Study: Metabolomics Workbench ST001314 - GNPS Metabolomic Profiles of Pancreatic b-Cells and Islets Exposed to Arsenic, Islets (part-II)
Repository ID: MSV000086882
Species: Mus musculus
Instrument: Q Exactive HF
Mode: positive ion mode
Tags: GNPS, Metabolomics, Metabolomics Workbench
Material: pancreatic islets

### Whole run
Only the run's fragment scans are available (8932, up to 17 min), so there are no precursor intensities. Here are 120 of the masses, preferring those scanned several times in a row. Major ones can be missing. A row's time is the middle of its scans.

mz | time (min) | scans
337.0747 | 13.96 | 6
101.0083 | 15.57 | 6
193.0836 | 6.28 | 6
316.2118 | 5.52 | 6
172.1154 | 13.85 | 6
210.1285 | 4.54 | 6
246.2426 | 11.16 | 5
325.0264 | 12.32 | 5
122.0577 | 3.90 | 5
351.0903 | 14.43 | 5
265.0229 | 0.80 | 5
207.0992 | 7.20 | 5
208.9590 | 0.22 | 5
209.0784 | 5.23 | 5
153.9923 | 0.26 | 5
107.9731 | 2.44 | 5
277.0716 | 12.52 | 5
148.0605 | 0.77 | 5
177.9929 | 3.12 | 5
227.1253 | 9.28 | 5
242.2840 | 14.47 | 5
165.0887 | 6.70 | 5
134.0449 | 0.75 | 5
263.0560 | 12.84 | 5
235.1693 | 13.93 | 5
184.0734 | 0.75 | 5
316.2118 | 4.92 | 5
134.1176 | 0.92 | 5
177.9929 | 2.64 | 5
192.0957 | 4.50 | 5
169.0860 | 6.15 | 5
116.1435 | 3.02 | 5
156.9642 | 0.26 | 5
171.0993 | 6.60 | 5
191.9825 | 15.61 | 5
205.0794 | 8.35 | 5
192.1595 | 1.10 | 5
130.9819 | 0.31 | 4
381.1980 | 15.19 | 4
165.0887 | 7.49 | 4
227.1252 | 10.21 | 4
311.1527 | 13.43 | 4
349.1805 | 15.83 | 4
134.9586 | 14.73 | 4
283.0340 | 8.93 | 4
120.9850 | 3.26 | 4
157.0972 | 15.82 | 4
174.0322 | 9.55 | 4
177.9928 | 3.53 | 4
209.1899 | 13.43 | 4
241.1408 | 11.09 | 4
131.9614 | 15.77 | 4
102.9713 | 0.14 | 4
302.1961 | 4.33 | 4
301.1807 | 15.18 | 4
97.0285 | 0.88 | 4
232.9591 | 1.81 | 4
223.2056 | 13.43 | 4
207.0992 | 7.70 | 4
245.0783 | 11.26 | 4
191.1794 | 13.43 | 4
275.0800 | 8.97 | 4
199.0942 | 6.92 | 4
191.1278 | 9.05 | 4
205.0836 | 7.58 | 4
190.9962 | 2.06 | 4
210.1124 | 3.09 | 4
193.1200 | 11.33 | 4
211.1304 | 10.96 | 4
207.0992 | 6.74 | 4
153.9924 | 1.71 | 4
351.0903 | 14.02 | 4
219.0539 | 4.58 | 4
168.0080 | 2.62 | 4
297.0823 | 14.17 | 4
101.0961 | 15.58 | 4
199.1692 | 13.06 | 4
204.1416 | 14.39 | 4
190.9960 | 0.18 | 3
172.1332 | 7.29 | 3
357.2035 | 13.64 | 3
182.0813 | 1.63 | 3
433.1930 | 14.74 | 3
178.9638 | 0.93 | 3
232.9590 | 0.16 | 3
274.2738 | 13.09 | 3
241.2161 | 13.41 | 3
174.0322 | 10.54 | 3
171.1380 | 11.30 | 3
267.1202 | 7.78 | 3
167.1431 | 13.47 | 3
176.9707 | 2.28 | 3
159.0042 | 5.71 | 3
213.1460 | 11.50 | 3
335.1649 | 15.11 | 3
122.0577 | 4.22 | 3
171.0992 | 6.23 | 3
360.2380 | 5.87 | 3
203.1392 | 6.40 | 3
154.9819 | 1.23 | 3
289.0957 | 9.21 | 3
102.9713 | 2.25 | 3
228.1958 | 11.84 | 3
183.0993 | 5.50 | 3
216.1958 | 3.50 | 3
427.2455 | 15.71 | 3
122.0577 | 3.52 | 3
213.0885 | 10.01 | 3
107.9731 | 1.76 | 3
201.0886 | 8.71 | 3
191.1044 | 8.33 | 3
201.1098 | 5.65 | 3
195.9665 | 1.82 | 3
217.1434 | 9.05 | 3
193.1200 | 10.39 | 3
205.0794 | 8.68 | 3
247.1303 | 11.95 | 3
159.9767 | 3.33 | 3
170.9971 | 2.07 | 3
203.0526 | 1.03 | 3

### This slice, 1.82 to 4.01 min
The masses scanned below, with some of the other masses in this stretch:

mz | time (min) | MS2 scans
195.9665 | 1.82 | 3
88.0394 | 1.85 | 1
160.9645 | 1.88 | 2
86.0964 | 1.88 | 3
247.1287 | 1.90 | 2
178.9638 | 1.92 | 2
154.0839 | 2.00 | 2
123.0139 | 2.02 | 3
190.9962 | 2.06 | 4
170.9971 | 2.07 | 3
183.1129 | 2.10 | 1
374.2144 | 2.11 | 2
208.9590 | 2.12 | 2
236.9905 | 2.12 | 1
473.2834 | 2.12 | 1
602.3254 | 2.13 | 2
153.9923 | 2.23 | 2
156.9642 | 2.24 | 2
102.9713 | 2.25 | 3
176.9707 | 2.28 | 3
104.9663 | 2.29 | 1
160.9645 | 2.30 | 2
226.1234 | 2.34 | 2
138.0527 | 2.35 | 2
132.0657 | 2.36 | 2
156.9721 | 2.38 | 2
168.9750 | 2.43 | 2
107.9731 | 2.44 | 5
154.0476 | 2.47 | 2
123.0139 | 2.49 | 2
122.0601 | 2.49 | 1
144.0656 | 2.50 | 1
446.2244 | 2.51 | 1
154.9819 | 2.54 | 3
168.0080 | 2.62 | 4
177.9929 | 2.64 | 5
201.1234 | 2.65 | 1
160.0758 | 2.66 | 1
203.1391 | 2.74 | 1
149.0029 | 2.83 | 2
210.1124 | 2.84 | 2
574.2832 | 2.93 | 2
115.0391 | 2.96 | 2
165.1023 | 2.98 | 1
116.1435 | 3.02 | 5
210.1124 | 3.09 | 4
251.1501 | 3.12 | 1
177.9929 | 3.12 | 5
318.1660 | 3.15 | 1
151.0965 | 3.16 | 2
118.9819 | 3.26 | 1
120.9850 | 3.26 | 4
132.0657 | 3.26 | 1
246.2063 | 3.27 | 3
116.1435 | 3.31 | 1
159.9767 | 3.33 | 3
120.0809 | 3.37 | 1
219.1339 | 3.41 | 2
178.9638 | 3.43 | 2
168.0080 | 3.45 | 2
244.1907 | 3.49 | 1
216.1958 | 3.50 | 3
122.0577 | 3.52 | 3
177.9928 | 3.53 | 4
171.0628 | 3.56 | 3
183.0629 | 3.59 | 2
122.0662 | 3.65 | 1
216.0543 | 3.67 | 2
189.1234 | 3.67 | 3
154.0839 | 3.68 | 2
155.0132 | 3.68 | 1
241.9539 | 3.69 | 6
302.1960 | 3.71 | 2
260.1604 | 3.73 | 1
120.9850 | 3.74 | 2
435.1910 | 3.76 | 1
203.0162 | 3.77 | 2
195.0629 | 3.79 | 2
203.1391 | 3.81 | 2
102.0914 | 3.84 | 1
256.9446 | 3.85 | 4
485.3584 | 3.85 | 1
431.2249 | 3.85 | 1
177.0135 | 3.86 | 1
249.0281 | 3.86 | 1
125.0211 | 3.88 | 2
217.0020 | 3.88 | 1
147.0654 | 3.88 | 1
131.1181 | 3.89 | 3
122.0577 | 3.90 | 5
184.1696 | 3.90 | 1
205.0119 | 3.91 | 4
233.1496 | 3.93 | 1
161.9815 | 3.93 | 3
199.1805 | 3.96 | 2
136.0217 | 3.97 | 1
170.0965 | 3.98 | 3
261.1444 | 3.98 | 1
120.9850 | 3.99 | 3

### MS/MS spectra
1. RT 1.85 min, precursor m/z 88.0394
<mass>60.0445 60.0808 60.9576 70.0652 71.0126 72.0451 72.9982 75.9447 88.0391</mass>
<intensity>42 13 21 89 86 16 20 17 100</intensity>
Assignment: Ion C3H6NO2+, likely [M+H]+ of C3H5NO2; structure open.

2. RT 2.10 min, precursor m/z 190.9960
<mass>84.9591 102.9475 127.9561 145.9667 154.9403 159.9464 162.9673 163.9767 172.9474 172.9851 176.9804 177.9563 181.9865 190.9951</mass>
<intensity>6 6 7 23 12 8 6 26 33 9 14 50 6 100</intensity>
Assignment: Likely inorganic or metal-containing ion.

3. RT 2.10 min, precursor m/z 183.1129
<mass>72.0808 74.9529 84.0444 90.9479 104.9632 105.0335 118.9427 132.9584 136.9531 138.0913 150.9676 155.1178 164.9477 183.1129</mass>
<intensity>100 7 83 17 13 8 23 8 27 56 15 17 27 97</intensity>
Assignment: Ion formula probably C9H15N2O2+.
Peaks:
  72.0808 = C4H10N+
  84.0444 = C4H6NO+ loss of C5H9NO
  105.0335 = C7H5O+
  138.0913 = C8H12NO+ loss of CH3NO
  155.1178 = C8H15N2O+ loss of CO
  183.1129 = C9H15N2O2+ (precursor)

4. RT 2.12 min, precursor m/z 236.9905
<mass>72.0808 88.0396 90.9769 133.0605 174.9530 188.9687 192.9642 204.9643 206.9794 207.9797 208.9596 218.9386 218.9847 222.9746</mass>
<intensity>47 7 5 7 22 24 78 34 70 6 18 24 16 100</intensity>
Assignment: Likely inorganic or metal-containing ion.

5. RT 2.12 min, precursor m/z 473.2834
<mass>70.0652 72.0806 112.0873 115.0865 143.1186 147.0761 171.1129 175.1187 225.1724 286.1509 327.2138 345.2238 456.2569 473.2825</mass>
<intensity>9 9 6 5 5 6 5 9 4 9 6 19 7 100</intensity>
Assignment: Ion C19H37N8O6+, likely [M+H]+ of C19H36N8O6; structure open.
Peaks:
  70.0652 = C4H8N+
  72.0806 = C4H10N+
  112.0873 = C5H10N3+
  115.0865 = C5H11N2O+
  143.1186 = C7H15N2O+
  147.0761 = C5H11N2O3+
  171.1129 = C8H15N2O2+
  175.1187 = C6H15N4O2+
  286.1509 = C11H20N5O4+
  327.2138 = C14H27N6O3+
  345.2238 = C14H29N6O4+
  456.2569 = C19H34N7O6+ loss of NH3
  473.2825 = C19H37N8O6+ (precursor)
Chance of each structure for C19H36N8O6 [M+H]+:
  0.11 CC(NC(=O)C(N)C(C)C)C(=O)NC(CCCNC(=N)N)C(=O)NC(CCC(N)=O)C(=O)O (in silico)
  0.89 something else

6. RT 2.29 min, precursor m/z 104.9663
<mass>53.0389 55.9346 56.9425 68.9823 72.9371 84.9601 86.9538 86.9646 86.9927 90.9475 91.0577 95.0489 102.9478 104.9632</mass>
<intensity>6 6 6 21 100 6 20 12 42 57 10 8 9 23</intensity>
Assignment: Likely inorganic or metal-containing ion.

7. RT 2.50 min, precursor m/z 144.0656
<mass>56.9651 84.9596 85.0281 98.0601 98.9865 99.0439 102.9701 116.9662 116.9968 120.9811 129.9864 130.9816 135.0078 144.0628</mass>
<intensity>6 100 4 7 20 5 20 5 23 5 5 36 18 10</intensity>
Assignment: Ion formula probably C6H10NO3+. This spectrum alone may not be enough to confirm it. Some main peaks are unassigned, so the spectrum may be mixed.

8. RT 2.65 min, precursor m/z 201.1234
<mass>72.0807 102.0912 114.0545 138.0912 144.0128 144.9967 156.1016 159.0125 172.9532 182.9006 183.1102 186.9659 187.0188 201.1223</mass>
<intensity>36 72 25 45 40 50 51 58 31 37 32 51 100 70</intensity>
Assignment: The ion is C9H17N2O3+. A better scan would help confirm this. Some main peaks are unassigned, so the spectrum may be mixed.

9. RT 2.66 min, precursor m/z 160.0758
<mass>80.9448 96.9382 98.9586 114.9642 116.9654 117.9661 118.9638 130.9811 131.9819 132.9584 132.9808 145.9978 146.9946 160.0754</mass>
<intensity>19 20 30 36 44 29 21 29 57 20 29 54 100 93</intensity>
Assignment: No confident match or formula.

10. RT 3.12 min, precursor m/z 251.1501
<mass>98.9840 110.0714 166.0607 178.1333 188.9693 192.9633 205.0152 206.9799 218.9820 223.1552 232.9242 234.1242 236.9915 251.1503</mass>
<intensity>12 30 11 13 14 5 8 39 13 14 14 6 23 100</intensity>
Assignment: Ion formula probably C12H19N4O2+. This spectrum alone may not be enough to confirm it.

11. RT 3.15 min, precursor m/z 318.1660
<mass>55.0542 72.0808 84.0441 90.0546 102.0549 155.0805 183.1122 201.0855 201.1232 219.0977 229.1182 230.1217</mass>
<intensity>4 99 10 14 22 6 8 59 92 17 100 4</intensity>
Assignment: Ion C13H24N3O6+, likely [M+H]+ of C13H23N3O6; structure open.
Peaks:
  72.0808 = C4H10N+
  84.0441 = C4H6NO+
  90.0546 = C3H8NO2+
  102.0549 = C4H8NO2+
  155.0805 = C7H11N2O2+
  183.1122 = C9H15N2O2+
  201.1232 = C9H17N2O3+
  219.0977 = C8H15N2O5+ loss of C5H9NO
  229.1182 = C10H17N2O4+ loss of C3H7NO2
Chance of each structure for C13H23N3O6 [M+H]+:
  0.45 Val-Glu-Ala, CC(NC(=O)C(CCC(=O)O)NC(=O)C(N)C(C)C)C(=O)O
  0.07 Val-Ala-Glu, CC(NC(=O)C(N)C(C)C)C(=O)NC(CCC(=O)O)C(=O)O
  0.48 something else

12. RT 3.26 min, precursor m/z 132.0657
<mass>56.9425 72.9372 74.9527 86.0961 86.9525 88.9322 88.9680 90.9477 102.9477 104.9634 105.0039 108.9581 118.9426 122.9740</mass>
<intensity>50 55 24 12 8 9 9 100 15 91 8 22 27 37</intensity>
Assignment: Likely inorganic or metal-containing ion.

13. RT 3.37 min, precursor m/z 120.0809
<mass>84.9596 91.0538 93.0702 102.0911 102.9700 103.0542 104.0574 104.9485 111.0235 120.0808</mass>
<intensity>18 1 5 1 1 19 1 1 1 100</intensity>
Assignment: The ion is C8H10N+.
Peaks:
  91.0538 = C7H7+ loss of CH3N
  93.0702 = C7H9+ loss of HCN
  103.0542 = C8H7+ loss of NH3
  120.0808 = C8H10N+ (precursor)

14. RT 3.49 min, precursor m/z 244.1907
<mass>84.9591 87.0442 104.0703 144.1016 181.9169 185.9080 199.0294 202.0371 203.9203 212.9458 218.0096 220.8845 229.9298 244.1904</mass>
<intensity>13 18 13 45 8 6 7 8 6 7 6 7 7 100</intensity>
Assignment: Ion C13H26NO3+, likely [M+H]+ of C13H25NO3; structure open.

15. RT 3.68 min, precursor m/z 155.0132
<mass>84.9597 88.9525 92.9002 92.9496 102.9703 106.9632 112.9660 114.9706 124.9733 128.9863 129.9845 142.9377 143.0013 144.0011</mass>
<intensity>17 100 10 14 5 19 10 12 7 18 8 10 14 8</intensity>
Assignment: Likely inorganic or metal-containing ion.

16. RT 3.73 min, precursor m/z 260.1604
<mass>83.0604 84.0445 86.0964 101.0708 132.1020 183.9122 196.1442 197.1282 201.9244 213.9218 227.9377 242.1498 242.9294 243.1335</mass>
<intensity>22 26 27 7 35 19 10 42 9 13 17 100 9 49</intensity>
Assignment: Ion C11H22N3O4+, likely [M+H]+ of C11H21N3O4; structure open. Likely class: Carboxylic acids and derivatives.
Peaks:
  83.0604 = C4H7N2+
  84.0445 = C4H6NO+
  86.0964 = C5H12N+
  101.0708 = C4H9N2O+
  132.1020 = C6H14NO2+
  196.1442 = C10H18N3O+ loss of CH2O2 + H2O
  197.1282 = C10H17N2O2+ loss of CH5NO2
  242.1498 = C11H20N3O3+ loss of H2O
  243.1335 = C11H19N2O4+ loss of NH3
Chance of each structure for C11H21N3O4 [M+H]+:
  0.10 Gln-Ile, CCC(C)C(NC(=O)C(N)CCC(N)=O)C(=O)O
  0.06 Gln-Leu, CC(C)CC(NC(=O)C(N)CCC(N)=O)C(=O)O
  0.84 something else

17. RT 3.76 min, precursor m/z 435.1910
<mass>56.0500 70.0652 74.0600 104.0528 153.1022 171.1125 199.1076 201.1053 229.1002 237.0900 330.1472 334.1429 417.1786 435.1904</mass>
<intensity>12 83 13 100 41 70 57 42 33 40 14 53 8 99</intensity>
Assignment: Ion C17H31N4O7S+, likely [M+H]+ of C17H30N4O7S; structure open.
Peaks:
  56.0500 = C3H6N+
  70.0652 = C4H8N+
  74.0600 = C3H8NO+
  104.0528 = C4H10NS+
  153.1022 = C8H13N2O+
  171.1125 = C8H15N2O2+
  199.1076 = C9H15N2O3+
  201.1053 = C9H17N2OS+
  229.1002 = C10H17N2O2S+
  330.1472 = C14H24N3O4S+
  334.1429 = C13H24N3O5S+
  417.1786 = C17H29N4O6S+ loss of H2O
  435.1904 = C17H31N4O7S+ (precursor)
Chance of each structure for C17H30N4O7S [M+H]+:
  0.22 CSCCC(NC(=O)C1CCCN1C(=O)C(N)C(C)O)C(=O)NC(CO)C(=O)O (in silico)
  0.78 something else

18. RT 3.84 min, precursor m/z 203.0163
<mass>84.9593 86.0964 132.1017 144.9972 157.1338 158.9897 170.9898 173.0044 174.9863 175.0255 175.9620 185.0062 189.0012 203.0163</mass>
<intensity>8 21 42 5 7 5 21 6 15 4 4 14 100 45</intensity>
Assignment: Probably not a sample metabolite as such: calcium adduct ion, CaC5H11N2O2S+. A better scan would help confirm this.

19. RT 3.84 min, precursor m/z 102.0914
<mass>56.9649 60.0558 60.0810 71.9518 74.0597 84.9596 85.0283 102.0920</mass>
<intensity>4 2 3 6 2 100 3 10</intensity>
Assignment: Ion formula probably C5H12NO+. May be an in-source fragment. Some main peaks are unassigned, so the spectrum may be mixed.

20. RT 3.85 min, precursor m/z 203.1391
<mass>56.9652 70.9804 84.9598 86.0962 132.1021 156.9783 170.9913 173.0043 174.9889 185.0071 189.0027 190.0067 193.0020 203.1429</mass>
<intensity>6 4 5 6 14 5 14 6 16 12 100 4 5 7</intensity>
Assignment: The ion is C9H19N2O3+. A better scan would help confirm this. Some main peaks are unassigned, so the spectrum may be mixed.

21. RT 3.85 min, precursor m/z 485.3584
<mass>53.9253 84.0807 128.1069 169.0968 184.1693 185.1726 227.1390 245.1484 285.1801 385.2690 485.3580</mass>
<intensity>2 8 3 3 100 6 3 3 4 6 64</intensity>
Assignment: Ion formula probably C26H49N2O6+.
Peaks:
  84.0807 = C5H10N+
  184.1693 = C11H22NO+
  385.2690 = C20H37N2O5+
  485.3580 = C26H49N2O6+ (precursor)
Chance of each structure for C26H48N2O6 [M+H]+:
  0.16 CC1(C)CC(O)CC(C)(C)N1CCOC(=O)CCC(=O)OCCN1C(C)(C)CC(O)CC1(C)C (in silico)
  0.84 something else

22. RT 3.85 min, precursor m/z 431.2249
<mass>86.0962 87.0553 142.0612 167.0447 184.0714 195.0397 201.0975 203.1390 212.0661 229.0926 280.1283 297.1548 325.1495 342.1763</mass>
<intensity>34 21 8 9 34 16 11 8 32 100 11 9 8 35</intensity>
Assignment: No confident match or formula.

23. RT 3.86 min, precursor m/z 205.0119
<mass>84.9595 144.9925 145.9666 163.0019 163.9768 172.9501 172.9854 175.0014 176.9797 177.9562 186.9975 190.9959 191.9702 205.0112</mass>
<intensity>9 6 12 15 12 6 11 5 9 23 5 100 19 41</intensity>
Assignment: Likely inorganic or metal-containing ion.

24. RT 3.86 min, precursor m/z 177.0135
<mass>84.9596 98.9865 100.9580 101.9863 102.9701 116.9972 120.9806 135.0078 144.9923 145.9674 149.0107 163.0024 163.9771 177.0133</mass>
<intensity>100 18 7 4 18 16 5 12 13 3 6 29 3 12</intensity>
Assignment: Likely inorganic or metal-containing ion.

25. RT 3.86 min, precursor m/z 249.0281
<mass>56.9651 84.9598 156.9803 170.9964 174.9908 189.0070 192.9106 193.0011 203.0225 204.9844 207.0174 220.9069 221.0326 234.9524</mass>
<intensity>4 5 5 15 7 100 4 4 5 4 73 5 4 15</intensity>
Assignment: Ranked ion formulas (unconfirmed): C5H15O7P2+ 0.11. Neutral losses: C2H2O to 207.0174, C2H4O2 to 189.0070.

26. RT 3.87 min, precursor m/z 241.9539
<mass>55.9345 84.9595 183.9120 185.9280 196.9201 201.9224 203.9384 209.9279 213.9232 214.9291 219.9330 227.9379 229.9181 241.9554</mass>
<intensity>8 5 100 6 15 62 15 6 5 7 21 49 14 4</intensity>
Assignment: Likely inorganic or metal-containing ion.

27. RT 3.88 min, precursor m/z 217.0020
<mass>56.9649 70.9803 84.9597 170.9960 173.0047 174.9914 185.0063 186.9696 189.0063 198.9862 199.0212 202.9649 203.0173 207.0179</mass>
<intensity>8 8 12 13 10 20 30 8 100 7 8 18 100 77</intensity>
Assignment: Neutral losses: CO to 189.0063, C2H2O to 174.9914, CH2O2 to 170.9960, C5H8O4 to 84.9597.

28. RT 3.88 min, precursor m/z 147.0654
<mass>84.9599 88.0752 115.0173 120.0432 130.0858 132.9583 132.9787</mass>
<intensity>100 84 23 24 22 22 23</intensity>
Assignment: The ion is C6H11O4+. A better scan would help confirm this. Some main peaks are unassigned, so the spectrum may be mixed.

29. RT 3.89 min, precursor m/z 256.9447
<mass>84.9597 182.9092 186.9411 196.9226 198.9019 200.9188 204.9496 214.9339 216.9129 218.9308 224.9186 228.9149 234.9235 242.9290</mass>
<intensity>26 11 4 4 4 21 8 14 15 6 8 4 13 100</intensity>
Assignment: Likely inorganic or metal-containing ion.

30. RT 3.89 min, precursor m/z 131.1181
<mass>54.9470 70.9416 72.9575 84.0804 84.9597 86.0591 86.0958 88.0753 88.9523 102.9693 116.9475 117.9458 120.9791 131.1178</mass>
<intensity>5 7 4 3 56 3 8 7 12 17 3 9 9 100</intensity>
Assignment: Likely inorganic or metal-containing ion.

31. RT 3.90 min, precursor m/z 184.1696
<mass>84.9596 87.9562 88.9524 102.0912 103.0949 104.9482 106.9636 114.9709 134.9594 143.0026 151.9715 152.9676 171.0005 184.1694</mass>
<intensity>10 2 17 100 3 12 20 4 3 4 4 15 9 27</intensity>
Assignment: Ion formula probably C11H22NO+.
Peaks:
  102.0912 = C5H12NO+ loss of C6H10
  184.1694 = C11H22NO+ (precursor)

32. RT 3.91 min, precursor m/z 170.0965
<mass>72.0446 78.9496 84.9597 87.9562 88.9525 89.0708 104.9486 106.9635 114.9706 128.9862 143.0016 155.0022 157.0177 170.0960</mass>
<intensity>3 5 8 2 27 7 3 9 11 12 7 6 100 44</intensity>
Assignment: Ion formula probably C12H12N+. Some main peaks are unassigned, so the spectrum may be mixed.

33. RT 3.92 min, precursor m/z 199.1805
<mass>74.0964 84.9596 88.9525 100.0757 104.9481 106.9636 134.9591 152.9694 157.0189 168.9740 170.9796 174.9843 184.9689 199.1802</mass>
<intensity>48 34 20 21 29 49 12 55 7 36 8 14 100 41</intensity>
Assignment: Ion C11H23N2O+, likely [M+H]+ of C11H22N2O; structure open. Some main peaks are unassigned, so the spectrum may be mixed.

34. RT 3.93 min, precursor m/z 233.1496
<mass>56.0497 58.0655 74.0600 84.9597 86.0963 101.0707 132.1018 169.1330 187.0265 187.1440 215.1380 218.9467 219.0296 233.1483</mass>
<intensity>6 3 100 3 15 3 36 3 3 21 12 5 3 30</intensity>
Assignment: Ion C10H21N2O4+, likely [M+H]+ of C10H20N2O4; structure open.
Peaks:
  56.0497 = C3H6N+
  74.0600 = C3H8NO+
  86.0963 = C5H12N+
  132.1018 = C6H14NO2+
  187.1440 = C9H19N2O2+ loss of CH2O2
  215.1380 = C10H19N2O3+ loss of H2O
  233.1483 = C10H21N2O4+ (precursor)

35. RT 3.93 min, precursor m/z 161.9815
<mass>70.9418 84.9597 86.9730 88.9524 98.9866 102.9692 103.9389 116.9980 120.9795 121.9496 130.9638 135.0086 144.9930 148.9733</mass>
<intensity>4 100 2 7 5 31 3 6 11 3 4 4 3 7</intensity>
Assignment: Likely inorganic or metal-containing ion.

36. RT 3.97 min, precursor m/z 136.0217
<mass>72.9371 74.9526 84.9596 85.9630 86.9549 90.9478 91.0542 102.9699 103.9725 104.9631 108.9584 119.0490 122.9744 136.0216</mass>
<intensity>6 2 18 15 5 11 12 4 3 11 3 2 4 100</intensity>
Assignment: Likely inorganic or metal-containing ion.

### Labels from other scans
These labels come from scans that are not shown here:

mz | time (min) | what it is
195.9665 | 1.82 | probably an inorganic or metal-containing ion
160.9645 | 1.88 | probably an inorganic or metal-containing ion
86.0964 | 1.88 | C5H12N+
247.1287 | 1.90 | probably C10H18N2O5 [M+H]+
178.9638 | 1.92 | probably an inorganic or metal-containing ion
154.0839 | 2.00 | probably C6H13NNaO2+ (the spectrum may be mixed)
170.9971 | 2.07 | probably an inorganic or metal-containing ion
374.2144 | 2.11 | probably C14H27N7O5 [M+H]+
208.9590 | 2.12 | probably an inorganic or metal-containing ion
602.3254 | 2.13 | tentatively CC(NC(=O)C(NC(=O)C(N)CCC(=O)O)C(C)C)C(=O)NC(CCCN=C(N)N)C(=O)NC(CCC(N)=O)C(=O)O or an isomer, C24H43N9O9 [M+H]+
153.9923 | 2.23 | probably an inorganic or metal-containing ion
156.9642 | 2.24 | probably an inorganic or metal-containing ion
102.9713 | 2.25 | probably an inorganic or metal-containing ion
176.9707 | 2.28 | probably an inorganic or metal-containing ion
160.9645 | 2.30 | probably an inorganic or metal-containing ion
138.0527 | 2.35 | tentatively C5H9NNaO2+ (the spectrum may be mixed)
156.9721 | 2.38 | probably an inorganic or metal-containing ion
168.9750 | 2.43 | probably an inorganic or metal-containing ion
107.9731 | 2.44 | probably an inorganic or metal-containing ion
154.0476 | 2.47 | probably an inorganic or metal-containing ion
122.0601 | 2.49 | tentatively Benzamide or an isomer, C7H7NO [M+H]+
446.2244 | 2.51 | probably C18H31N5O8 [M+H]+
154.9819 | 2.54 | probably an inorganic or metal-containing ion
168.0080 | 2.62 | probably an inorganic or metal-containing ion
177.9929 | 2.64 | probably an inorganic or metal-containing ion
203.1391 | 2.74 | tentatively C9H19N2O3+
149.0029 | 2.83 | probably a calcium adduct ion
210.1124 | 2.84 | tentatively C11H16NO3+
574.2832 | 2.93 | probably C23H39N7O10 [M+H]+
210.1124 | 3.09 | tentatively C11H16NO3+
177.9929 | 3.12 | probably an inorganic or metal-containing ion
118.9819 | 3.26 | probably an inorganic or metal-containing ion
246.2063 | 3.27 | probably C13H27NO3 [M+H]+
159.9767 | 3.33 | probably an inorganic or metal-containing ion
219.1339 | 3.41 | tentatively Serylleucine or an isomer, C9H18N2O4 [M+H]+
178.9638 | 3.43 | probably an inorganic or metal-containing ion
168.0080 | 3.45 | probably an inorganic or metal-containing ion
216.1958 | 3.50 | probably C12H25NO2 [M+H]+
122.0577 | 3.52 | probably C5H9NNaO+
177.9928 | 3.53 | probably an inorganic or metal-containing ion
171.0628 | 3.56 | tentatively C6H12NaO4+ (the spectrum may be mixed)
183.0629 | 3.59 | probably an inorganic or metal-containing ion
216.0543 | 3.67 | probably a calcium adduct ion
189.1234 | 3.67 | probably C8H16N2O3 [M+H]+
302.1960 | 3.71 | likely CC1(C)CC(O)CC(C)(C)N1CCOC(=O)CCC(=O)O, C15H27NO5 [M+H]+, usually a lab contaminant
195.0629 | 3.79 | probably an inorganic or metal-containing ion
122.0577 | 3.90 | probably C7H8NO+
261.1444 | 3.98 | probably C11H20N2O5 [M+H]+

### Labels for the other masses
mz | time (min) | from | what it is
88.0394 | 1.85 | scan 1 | probably C3H5NO2 [M+H]+
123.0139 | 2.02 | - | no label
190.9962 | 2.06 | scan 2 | probably an inorganic or metal-containing ion
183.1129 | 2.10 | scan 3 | tentatively C9H15N2O2+
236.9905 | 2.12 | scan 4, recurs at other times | probably an inorganic or metal-containing ion (perhaps background, or a peak's tail)
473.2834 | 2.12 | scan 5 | probably C19H36N8O6 [M+H]+
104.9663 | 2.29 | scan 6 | probably an inorganic or metal-containing ion
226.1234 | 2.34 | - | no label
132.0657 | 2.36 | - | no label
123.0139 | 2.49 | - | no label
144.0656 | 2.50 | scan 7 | tentatively C6H10NO3+ (the spectrum may be mixed)
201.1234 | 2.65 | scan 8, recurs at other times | probably C9H17N2O3+ (the spectrum may be mixed) (perhaps background, or a peak's tail)
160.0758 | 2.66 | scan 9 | no label
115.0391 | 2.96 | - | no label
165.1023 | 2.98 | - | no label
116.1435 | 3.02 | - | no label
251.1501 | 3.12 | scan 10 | tentatively C12H19N4O2+
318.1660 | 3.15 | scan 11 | probably C13H23N3O6 [M+H]+
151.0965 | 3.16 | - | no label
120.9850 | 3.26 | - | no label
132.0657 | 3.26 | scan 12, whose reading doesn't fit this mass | no label
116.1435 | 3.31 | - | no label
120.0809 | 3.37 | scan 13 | C8H10N+
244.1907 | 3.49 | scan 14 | probably C13H25NO3 [M+H]+
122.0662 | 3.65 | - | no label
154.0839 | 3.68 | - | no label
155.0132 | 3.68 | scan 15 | probably an inorganic or metal-containing ion
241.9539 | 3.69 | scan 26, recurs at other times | probably an inorganic or metal-containing ion (perhaps background, or a peak's tail)
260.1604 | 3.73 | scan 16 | probably C11H21N3O4 [M+H]+
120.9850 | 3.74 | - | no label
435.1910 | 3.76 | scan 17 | probably C17H30N4O7S [M+H]+
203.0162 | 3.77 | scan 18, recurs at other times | probably a calcium adduct ion (perhaps background, or a peak's tail)
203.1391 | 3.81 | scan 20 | probably C9H19N2O3+ (the spectrum may be mixed)
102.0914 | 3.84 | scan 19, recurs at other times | tentatively C5H12NO+ (the spectrum may be mixed) (perhaps background, or a peak's tail)
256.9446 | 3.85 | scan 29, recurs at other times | probably an inorganic or metal-containing ion (perhaps background, or a peak's tail)
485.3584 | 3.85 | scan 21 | tentatively C26H49N2O6+
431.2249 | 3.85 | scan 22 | no label
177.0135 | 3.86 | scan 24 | probably an inorganic or metal-containing ion
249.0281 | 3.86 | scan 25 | no label
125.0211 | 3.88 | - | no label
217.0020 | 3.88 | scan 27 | no label
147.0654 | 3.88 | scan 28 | probably C6H11O4+ (the spectrum may be mixed)
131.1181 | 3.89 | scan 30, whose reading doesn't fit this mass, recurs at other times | no label (perhaps background, or a peak's tail)
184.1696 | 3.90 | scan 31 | tentatively C11H22NO+
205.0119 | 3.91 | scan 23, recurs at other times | probably an inorganic or metal-containing ion (perhaps background, or a peak's tail)
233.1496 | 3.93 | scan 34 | probably C10H20N2O4 [M+H]+
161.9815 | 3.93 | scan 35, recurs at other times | probably an inorganic or metal-containing ion (perhaps background, or a peak's tail)
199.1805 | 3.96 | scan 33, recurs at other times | probably C11H22N2O [M+H]+ (the spectrum may be mixed) (perhaps background, or a peak's tail)
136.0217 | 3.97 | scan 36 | probably an inorganic or metal-containing ion
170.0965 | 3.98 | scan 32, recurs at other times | tentatively C12H12N+ (the spectrum may be mixed) (perhaps background, or a peak's tail)
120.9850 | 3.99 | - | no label